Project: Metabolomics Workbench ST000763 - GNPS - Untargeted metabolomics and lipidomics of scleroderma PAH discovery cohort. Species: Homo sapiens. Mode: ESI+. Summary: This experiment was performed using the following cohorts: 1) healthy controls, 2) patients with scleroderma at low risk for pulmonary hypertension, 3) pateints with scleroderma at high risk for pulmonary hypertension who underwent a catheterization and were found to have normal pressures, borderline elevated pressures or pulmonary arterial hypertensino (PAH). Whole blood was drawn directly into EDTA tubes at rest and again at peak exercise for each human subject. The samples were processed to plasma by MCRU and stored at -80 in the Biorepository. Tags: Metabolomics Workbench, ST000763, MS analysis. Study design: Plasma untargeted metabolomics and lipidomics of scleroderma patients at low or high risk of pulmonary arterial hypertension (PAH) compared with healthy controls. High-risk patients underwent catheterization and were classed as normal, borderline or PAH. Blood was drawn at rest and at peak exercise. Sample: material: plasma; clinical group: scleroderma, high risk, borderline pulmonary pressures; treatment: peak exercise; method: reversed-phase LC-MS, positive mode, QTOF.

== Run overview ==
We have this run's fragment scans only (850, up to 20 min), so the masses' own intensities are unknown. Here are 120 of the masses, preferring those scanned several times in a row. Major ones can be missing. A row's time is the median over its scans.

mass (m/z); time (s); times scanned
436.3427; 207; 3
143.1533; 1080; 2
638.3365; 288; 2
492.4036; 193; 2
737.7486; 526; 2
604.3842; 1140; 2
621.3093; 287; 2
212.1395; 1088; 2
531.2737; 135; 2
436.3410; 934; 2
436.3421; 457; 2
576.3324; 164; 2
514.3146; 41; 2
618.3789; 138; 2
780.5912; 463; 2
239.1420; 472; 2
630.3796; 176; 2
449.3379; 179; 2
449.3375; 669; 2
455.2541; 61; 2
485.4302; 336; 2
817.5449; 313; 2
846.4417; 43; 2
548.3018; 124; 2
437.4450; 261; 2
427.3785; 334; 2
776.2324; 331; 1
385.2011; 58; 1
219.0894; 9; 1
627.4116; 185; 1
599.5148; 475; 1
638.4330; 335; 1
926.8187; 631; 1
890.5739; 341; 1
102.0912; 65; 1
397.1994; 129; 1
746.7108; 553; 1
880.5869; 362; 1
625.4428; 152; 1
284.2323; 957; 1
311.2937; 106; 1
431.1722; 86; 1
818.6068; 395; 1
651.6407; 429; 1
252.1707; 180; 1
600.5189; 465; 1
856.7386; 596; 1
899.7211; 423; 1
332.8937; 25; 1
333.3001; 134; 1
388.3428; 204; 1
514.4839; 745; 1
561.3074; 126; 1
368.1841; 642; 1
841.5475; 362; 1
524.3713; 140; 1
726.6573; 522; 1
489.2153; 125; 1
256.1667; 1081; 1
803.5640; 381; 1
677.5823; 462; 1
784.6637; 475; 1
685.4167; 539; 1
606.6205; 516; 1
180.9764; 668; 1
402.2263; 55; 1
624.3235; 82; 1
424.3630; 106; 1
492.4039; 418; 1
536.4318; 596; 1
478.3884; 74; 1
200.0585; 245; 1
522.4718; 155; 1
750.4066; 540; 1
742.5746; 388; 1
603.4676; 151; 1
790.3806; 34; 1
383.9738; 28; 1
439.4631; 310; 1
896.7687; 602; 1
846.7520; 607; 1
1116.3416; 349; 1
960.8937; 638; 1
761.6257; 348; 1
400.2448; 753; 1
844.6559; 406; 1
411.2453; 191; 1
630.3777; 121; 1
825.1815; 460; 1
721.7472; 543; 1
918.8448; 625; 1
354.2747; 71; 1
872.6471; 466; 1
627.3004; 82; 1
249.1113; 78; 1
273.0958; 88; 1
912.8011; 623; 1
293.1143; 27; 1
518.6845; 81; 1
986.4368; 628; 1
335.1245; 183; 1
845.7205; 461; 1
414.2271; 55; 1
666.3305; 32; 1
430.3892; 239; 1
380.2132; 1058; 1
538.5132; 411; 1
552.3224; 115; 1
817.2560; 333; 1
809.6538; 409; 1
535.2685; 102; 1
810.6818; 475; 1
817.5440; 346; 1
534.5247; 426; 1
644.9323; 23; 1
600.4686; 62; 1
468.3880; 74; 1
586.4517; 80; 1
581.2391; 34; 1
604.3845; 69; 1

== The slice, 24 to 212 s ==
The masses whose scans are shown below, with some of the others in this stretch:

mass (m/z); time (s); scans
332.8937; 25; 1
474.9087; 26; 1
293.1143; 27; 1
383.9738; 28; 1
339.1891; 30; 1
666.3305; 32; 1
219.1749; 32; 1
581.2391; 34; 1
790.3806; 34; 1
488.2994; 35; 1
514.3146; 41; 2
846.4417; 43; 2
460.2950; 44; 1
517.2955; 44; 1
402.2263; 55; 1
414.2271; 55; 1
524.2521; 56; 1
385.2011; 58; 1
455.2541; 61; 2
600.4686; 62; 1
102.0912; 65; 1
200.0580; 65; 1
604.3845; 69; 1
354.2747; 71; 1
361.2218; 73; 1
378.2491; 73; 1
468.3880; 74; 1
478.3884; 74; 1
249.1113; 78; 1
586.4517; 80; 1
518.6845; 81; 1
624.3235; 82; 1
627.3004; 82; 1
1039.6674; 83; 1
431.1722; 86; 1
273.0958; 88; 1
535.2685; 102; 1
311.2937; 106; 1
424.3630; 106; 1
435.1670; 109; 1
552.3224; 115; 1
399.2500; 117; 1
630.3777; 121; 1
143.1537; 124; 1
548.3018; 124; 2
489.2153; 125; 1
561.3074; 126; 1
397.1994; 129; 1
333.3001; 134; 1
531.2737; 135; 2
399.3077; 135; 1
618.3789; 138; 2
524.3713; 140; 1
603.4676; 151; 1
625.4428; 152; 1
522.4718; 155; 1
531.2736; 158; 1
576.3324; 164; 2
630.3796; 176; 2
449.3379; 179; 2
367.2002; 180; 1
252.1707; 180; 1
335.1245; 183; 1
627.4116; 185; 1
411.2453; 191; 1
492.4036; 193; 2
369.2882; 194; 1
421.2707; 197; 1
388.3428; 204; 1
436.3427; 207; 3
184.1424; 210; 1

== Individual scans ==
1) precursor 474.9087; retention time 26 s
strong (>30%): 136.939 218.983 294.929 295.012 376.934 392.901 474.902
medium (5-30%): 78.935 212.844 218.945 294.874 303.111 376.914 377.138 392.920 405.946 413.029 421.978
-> Reads as inorganic or metal-containing ion. Estimated probability 0.65.

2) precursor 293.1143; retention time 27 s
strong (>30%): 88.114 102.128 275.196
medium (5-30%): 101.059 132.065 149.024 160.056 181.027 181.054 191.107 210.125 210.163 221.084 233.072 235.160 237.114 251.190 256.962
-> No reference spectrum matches. Formula: undetermined. Fragments with one fitting formula: 132.065 C5H10NO3+.

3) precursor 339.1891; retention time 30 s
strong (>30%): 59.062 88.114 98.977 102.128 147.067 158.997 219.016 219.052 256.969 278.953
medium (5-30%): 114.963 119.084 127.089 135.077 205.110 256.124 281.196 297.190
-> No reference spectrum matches. Formula: undetermined. Fragments with one fitting formula: 102.128 C6H16N+.

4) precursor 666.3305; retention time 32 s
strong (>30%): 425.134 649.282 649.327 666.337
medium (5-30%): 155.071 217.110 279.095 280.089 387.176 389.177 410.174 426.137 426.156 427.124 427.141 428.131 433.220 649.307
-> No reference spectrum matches. Formula: undetermined. Neutral losses: NH3 to 649.307. Fragments with one fitting formula: 155.071 C8H11O3+.

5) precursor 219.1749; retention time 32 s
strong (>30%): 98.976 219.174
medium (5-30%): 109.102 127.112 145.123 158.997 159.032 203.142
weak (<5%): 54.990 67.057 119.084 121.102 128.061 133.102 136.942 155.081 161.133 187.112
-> Ion formula C15H23O+; adduct and structure open. A better scan would help confirm this.

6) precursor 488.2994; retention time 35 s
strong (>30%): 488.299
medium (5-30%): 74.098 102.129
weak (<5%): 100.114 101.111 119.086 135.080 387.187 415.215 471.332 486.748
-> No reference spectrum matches. Formula: undetermined. Fragments with one fitting formula: 119.086 C9H11+, 102.129 C6H16N+.

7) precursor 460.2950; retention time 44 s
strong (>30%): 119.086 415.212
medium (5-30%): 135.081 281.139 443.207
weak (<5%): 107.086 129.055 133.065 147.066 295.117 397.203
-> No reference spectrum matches. Formula: undetermined. Fragments with one fitting formula: 135.081 C9H11O+, 119.086 C9H11+.

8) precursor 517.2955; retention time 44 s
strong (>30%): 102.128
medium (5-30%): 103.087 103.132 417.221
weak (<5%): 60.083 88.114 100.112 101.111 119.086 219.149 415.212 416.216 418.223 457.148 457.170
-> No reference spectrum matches. Formula: undetermined. Fragments with one fitting formula: 103.087 C4H11N2O+, 102.128 C6H16N+.

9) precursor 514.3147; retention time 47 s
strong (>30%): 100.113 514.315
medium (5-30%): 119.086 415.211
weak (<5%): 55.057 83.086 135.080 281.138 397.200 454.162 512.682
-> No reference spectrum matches. Formula candidates: C30H44NO6+, score 0.26. Fragments with one fitting formula: 119.086 C9H11+, 100.113 C6H14N+, 83.086 C6H11+.

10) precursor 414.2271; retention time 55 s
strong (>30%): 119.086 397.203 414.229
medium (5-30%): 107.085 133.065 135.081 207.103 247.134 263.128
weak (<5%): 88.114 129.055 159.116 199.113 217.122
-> C24H32NO5+; most likely C24H28O5 as [M+NH4]+. No structure assigned. Estimated probability 0.88.
Fragment ions:
107.085 = C8H11+
119.086 = C9H11+
133.065 = C9H9O+
135.081 = C9H11O+
207.103 = C12H15O3+
217.122 = C14H17O2+
247.134 = C15H19O3+
263.128 = C15H19O4+
397.203 = C24H29O5+ (loss of NH3)
414.229 = C24H32NO5+ (precursor)

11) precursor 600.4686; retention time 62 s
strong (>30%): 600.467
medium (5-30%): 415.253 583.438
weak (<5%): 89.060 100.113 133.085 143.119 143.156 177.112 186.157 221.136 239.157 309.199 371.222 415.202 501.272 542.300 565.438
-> [M+NH4]+ of C30H62O10; a weak lead is Polidocanol, CCCCCCCCCCCCOCCOCCOCCOCCOCCOCCOCCOCCOCCO or something close to it. A better scan would help confirm this. Estimated probability 0.53.
Fragment ions:
89.060 = C4H9O2+
177.112 = C8H17O4+
415.253 = C18H39O10+
600.467 = C30H66NO10+ (precursor)

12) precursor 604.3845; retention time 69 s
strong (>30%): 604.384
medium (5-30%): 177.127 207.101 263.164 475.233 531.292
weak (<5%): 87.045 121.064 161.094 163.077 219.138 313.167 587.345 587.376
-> [M+NH4]+ of C34H50O8: Cc1cc(CCC(=O)OCCOCCOCCOC(=O)CCc2cc(C)c(O)c(C(C)(C)C)c2)cc(C(C)(C)C)c1O, or an isomer much like it. Estimated probability 0.96.
Fragment ions:
87.045 = C4H7O2+
163.077 = C10H11O2+
177.127 = C12H17O+
207.101 = C12H15O3+
219.138 = C14H19O2+
263.164 = C16H23O3+
475.233 = C26H35O8+
604.384 = C34H54NO8+ (precursor)
Ranked candidates for C34H50O8 [M+NH4]+:
Cc1cc(CCC(=O)OCCOCCOCCOC(=O)CCc2cc(C)c(O)c(C(C)(C)C)c2)cc(C(C)(C)C)c1O 40%
Cc1cc(O)c(C(C)(C)C)cc1CCC(=O)OCCOCCOCCOC(=O)CCc1cc(C(C)(C)C)c(O)cc1C 5%
not listed 55%

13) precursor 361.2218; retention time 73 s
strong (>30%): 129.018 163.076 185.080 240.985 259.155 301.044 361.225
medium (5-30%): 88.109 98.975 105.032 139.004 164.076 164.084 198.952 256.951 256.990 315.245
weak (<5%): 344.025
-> Ion formula C18H33O7+; adduct and structure open. A better scan would help confirm this.

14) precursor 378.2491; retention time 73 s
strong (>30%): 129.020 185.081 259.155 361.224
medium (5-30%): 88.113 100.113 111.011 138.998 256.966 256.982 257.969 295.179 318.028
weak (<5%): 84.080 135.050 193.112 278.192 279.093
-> [M+NH4]+ of C18H32O7; best candidate, uncertain: Tributyl citrate, CCCCOC(=O)CC(O)(CC(=O)OCCCC)C(=O)OCCCC. Estimated probability 0.68.
Fragment ions:
185.081 = C9H13O4+
259.155 = C13H23O5+
295.179 = C16H25NO4+•
361.224 = C18H33O7+ (loss of NH3)
Ranked candidates for C18H32O7 [M+NH4]+:
Tributyl citrate, CCCCOC(=O)CC(O)(CC(=O)OCCCC)C(=O)OCCCC 68%
dibutyl 2-(1-butylperoxyethenyl)-2-hydroxybutanedioate, C=C(OOCCCC)C(O)(CC(=O)OCCCC)C(=O)OCCCC 8%
tris(2-methylpropyl) 2-hydroxypropane-1,2,3-tricarboxylate, CC(C)COC(=O)CC(O)(CC(=O)OCC(C)C)C(=O)OCC(C)C 7%
CCCCOC(=O)CC(O)(CC(=O)OCC(C)C)C(=O)OCCCC 4%
tributyl 1-hydroxypropane-1,2,3-tricarboxylate, CCCCOC(=O)CC(C(=O)OCCCC)C(O)C(=O)OCCCC 3%
not listed 10%

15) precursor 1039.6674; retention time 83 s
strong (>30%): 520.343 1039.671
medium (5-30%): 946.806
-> Tentative composition C52H101N2O14P2+. This ion alone may not settle the call.

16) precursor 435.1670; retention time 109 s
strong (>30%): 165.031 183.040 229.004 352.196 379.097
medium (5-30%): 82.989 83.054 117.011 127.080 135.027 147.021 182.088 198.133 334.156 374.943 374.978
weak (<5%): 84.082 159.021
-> Tentative composition C19H33O7P2+. A better scan would help confirm this.

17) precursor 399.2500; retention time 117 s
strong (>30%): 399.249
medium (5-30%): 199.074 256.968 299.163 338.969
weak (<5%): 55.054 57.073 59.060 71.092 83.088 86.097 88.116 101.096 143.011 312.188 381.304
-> [M+H]+ of C18H39O7P: Tri(butoxyethyl)phosphate, CCCCOCCOP(=O)(OCCOCCCC)OCCOCCCC. Estimated probability 0.91. Likely class: Organic phosphoric acids and derivatives.
Fragment ions:
101.096 = C6H13O+ (*CCOCCCC)
143.011 = C2H8O5P+
199.074 = C6H16O5P+
299.163 = C12H28O6P+ (*OP(=O)(OCCOCCCC)OCCOCCCC)
399.249 = C18H40O7P+ (precursor)
Ranked candidates for C18H39O7P [M+H]+:
Tri(butoxyethyl)phosphate, CCCCOCCOP(=O)(OCCOCCCC)OCCOCCCC 91%
not listed 9%

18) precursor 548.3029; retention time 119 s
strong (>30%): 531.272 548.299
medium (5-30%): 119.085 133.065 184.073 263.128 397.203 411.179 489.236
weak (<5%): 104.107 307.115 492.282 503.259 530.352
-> C33H42NO6+; most likely C33H38O6 as [M+NH4]+. No structure assigned. Estimated probability 0.89.
Fragment ions:
119.085 = C9H11+
133.065 = C9H9O+
263.128 = C15H19O4+
397.203 = C24H29O5+
411.179 = C24H27O6+
531.272 = C33H39O6+ (loss of NH3)
548.299 = C33H42NO6+ (precursor)

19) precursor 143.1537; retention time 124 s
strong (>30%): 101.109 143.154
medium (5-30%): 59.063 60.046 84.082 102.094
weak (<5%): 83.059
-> Tentative composition C8H19N2+. A better scan would help confirm this.

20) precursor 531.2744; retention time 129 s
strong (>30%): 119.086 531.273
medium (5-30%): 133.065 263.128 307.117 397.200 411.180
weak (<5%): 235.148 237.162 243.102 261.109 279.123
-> Tentative composition C33H39O6+. This ion alone may not settle the call. Estimated probability 0.88.
Fragment ions:
119.086 = C9H11+
133.065 = C9H9O+
235.148 = C18H19+
243.102 = C15H15O3+
263.128 = C15H19O4+
307.117 = C16H19O6+
397.200 = C24H29O5+
411.180 = C24H27O6+
531.273 = C33H39O6+ (precursor)

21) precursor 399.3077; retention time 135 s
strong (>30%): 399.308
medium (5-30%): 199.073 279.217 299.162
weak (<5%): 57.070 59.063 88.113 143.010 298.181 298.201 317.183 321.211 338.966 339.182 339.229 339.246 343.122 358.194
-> Ion formula C21H44NaO5+; adduct and structure open. This ion alone may not settle the call.

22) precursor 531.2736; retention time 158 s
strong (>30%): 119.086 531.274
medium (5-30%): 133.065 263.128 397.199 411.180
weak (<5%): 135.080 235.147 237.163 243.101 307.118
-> Tentative composition C33H39O6+. This ion alone may not settle the call. Estimated probability 0.88.
Fragment ions:
119.086 = C9H11+
133.065 = C9H9O+
243.101 = C15H15O3+
263.128 = C15H19O4+
307.118 = C16H19O6+
411.180 = C24H27O6+
531.274 = C33H39O6+ (precursor)

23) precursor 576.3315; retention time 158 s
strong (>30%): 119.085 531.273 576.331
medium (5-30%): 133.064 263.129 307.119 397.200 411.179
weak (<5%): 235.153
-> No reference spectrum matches. Formula: undetermined. Neutral losses: C2H7N to 531.273. Fragments with one fitting formula: 119.085 C9H11+.

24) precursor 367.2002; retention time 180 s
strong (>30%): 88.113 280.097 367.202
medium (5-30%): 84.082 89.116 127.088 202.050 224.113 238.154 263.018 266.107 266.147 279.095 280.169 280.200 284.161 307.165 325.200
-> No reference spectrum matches. Formula: undetermined. Fragments with one fitting formula: 127.088 C6H11N2O+, 84.082 C5H10N+.

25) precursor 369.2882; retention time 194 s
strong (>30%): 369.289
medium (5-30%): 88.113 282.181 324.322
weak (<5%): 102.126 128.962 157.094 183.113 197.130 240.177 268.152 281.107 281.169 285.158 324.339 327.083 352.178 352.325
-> Tentative composition C20H43NaO2P+. This ion alone may not settle the call.

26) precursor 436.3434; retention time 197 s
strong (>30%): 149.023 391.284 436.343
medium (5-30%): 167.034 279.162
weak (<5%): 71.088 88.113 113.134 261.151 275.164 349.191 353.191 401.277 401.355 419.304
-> Tentative composition C26H46NO4+. A better scan would help confirm this. Estimated probability 0.74.
Fragment ions:
149.023 = C8H5O3+
167.034 = C8H7O4+
391.284 = C24H39O4+ (loss of C2H7N)
436.343 = C26H46NO4+ (precursor)

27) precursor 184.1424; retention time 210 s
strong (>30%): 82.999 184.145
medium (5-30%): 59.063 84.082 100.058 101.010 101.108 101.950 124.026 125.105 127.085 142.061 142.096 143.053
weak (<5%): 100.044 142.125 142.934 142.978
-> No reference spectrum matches. Formula: undetermined. Neutral losses: C3H6 to 142.096. Fragments with one fitting formula: 101.108 C5H13N2+.

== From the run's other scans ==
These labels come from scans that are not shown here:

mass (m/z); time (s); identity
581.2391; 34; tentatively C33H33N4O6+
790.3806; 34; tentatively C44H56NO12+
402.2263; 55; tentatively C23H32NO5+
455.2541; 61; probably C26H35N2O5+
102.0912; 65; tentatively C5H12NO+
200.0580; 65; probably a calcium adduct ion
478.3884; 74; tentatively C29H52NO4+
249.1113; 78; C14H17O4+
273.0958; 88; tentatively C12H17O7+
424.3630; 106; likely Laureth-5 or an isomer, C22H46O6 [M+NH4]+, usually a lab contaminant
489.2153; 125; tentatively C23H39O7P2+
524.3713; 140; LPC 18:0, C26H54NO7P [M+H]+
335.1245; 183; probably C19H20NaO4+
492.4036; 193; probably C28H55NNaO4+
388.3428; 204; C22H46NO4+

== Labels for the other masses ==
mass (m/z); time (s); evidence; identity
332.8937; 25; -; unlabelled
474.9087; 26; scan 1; probably an inorganic or metal-containing ion
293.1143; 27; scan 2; unlabelled
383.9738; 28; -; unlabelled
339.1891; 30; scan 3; unlabelled
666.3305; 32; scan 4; unlabelled
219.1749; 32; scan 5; probably C15H23O+
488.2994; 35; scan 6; unlabelled
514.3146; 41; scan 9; unlabelled
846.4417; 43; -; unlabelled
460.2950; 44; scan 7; unlabelled
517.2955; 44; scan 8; unlabelled
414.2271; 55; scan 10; probably C24H28O5 [M+NH4]+
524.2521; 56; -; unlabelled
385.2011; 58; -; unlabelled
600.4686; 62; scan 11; tentatively Polidocanol or an isomer, C30H62O10 [M+NH4]+, usually a lab contaminant
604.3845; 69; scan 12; Cc1cc(CCC(=O)OCCOCCOCCOC(=O)CCc2cc(C)c(O)c(C(C)(C)C)c2)cc(C(C)(C)C)c1O or an isomer, C34H50O8 [M+NH4]+, usually a lab contaminant
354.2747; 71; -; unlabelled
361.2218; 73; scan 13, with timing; probably [M+H]+ of the molecule that gives 378.2491 (tentatively Tributyl citrate), usually a lab contaminant
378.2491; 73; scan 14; tentatively Tributyl citrate, C18H32O7 [M+NH4]+, usually a lab contaminant
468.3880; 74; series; probably an ethoxylated polymer, in a series 44.026 Da apart in neutral mass
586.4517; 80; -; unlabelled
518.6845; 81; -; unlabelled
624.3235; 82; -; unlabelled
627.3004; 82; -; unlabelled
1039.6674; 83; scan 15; tentatively C52H101N2O14P2+
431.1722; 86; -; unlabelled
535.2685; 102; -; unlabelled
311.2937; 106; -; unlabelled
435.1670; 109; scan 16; tentatively C19H33O7P2+
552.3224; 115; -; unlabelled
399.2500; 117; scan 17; Tri(butoxyethyl)phosphate, C18H39O7P [M+H]+, usually a lab contaminant
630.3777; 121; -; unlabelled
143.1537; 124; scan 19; tentatively C8H19N2+
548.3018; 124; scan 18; probably C33H38O6 [M+NH4]+
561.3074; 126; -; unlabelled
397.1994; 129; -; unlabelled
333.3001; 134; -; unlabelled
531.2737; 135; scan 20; tentatively C33H39O6+
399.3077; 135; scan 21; probably C21H44NaO5+
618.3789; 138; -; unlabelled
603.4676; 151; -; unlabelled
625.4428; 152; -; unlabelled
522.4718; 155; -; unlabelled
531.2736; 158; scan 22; tentatively C33H39O6+
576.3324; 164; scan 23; unlabelled
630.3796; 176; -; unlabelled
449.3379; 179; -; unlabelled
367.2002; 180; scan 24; unlabelled
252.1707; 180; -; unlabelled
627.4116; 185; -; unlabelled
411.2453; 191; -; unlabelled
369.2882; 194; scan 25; tentatively C20H43NaO2P+
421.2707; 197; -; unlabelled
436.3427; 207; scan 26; tentatively C26H46NO4+
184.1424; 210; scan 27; unlabelled

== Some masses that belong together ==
- At 73 s, 2 masses probably come from one molecule, tentatively Tributyl citrate (C18H32O7), usually a lab contaminant: 378.2491 [M+NH4]+ and 361.2218 [M+H]+.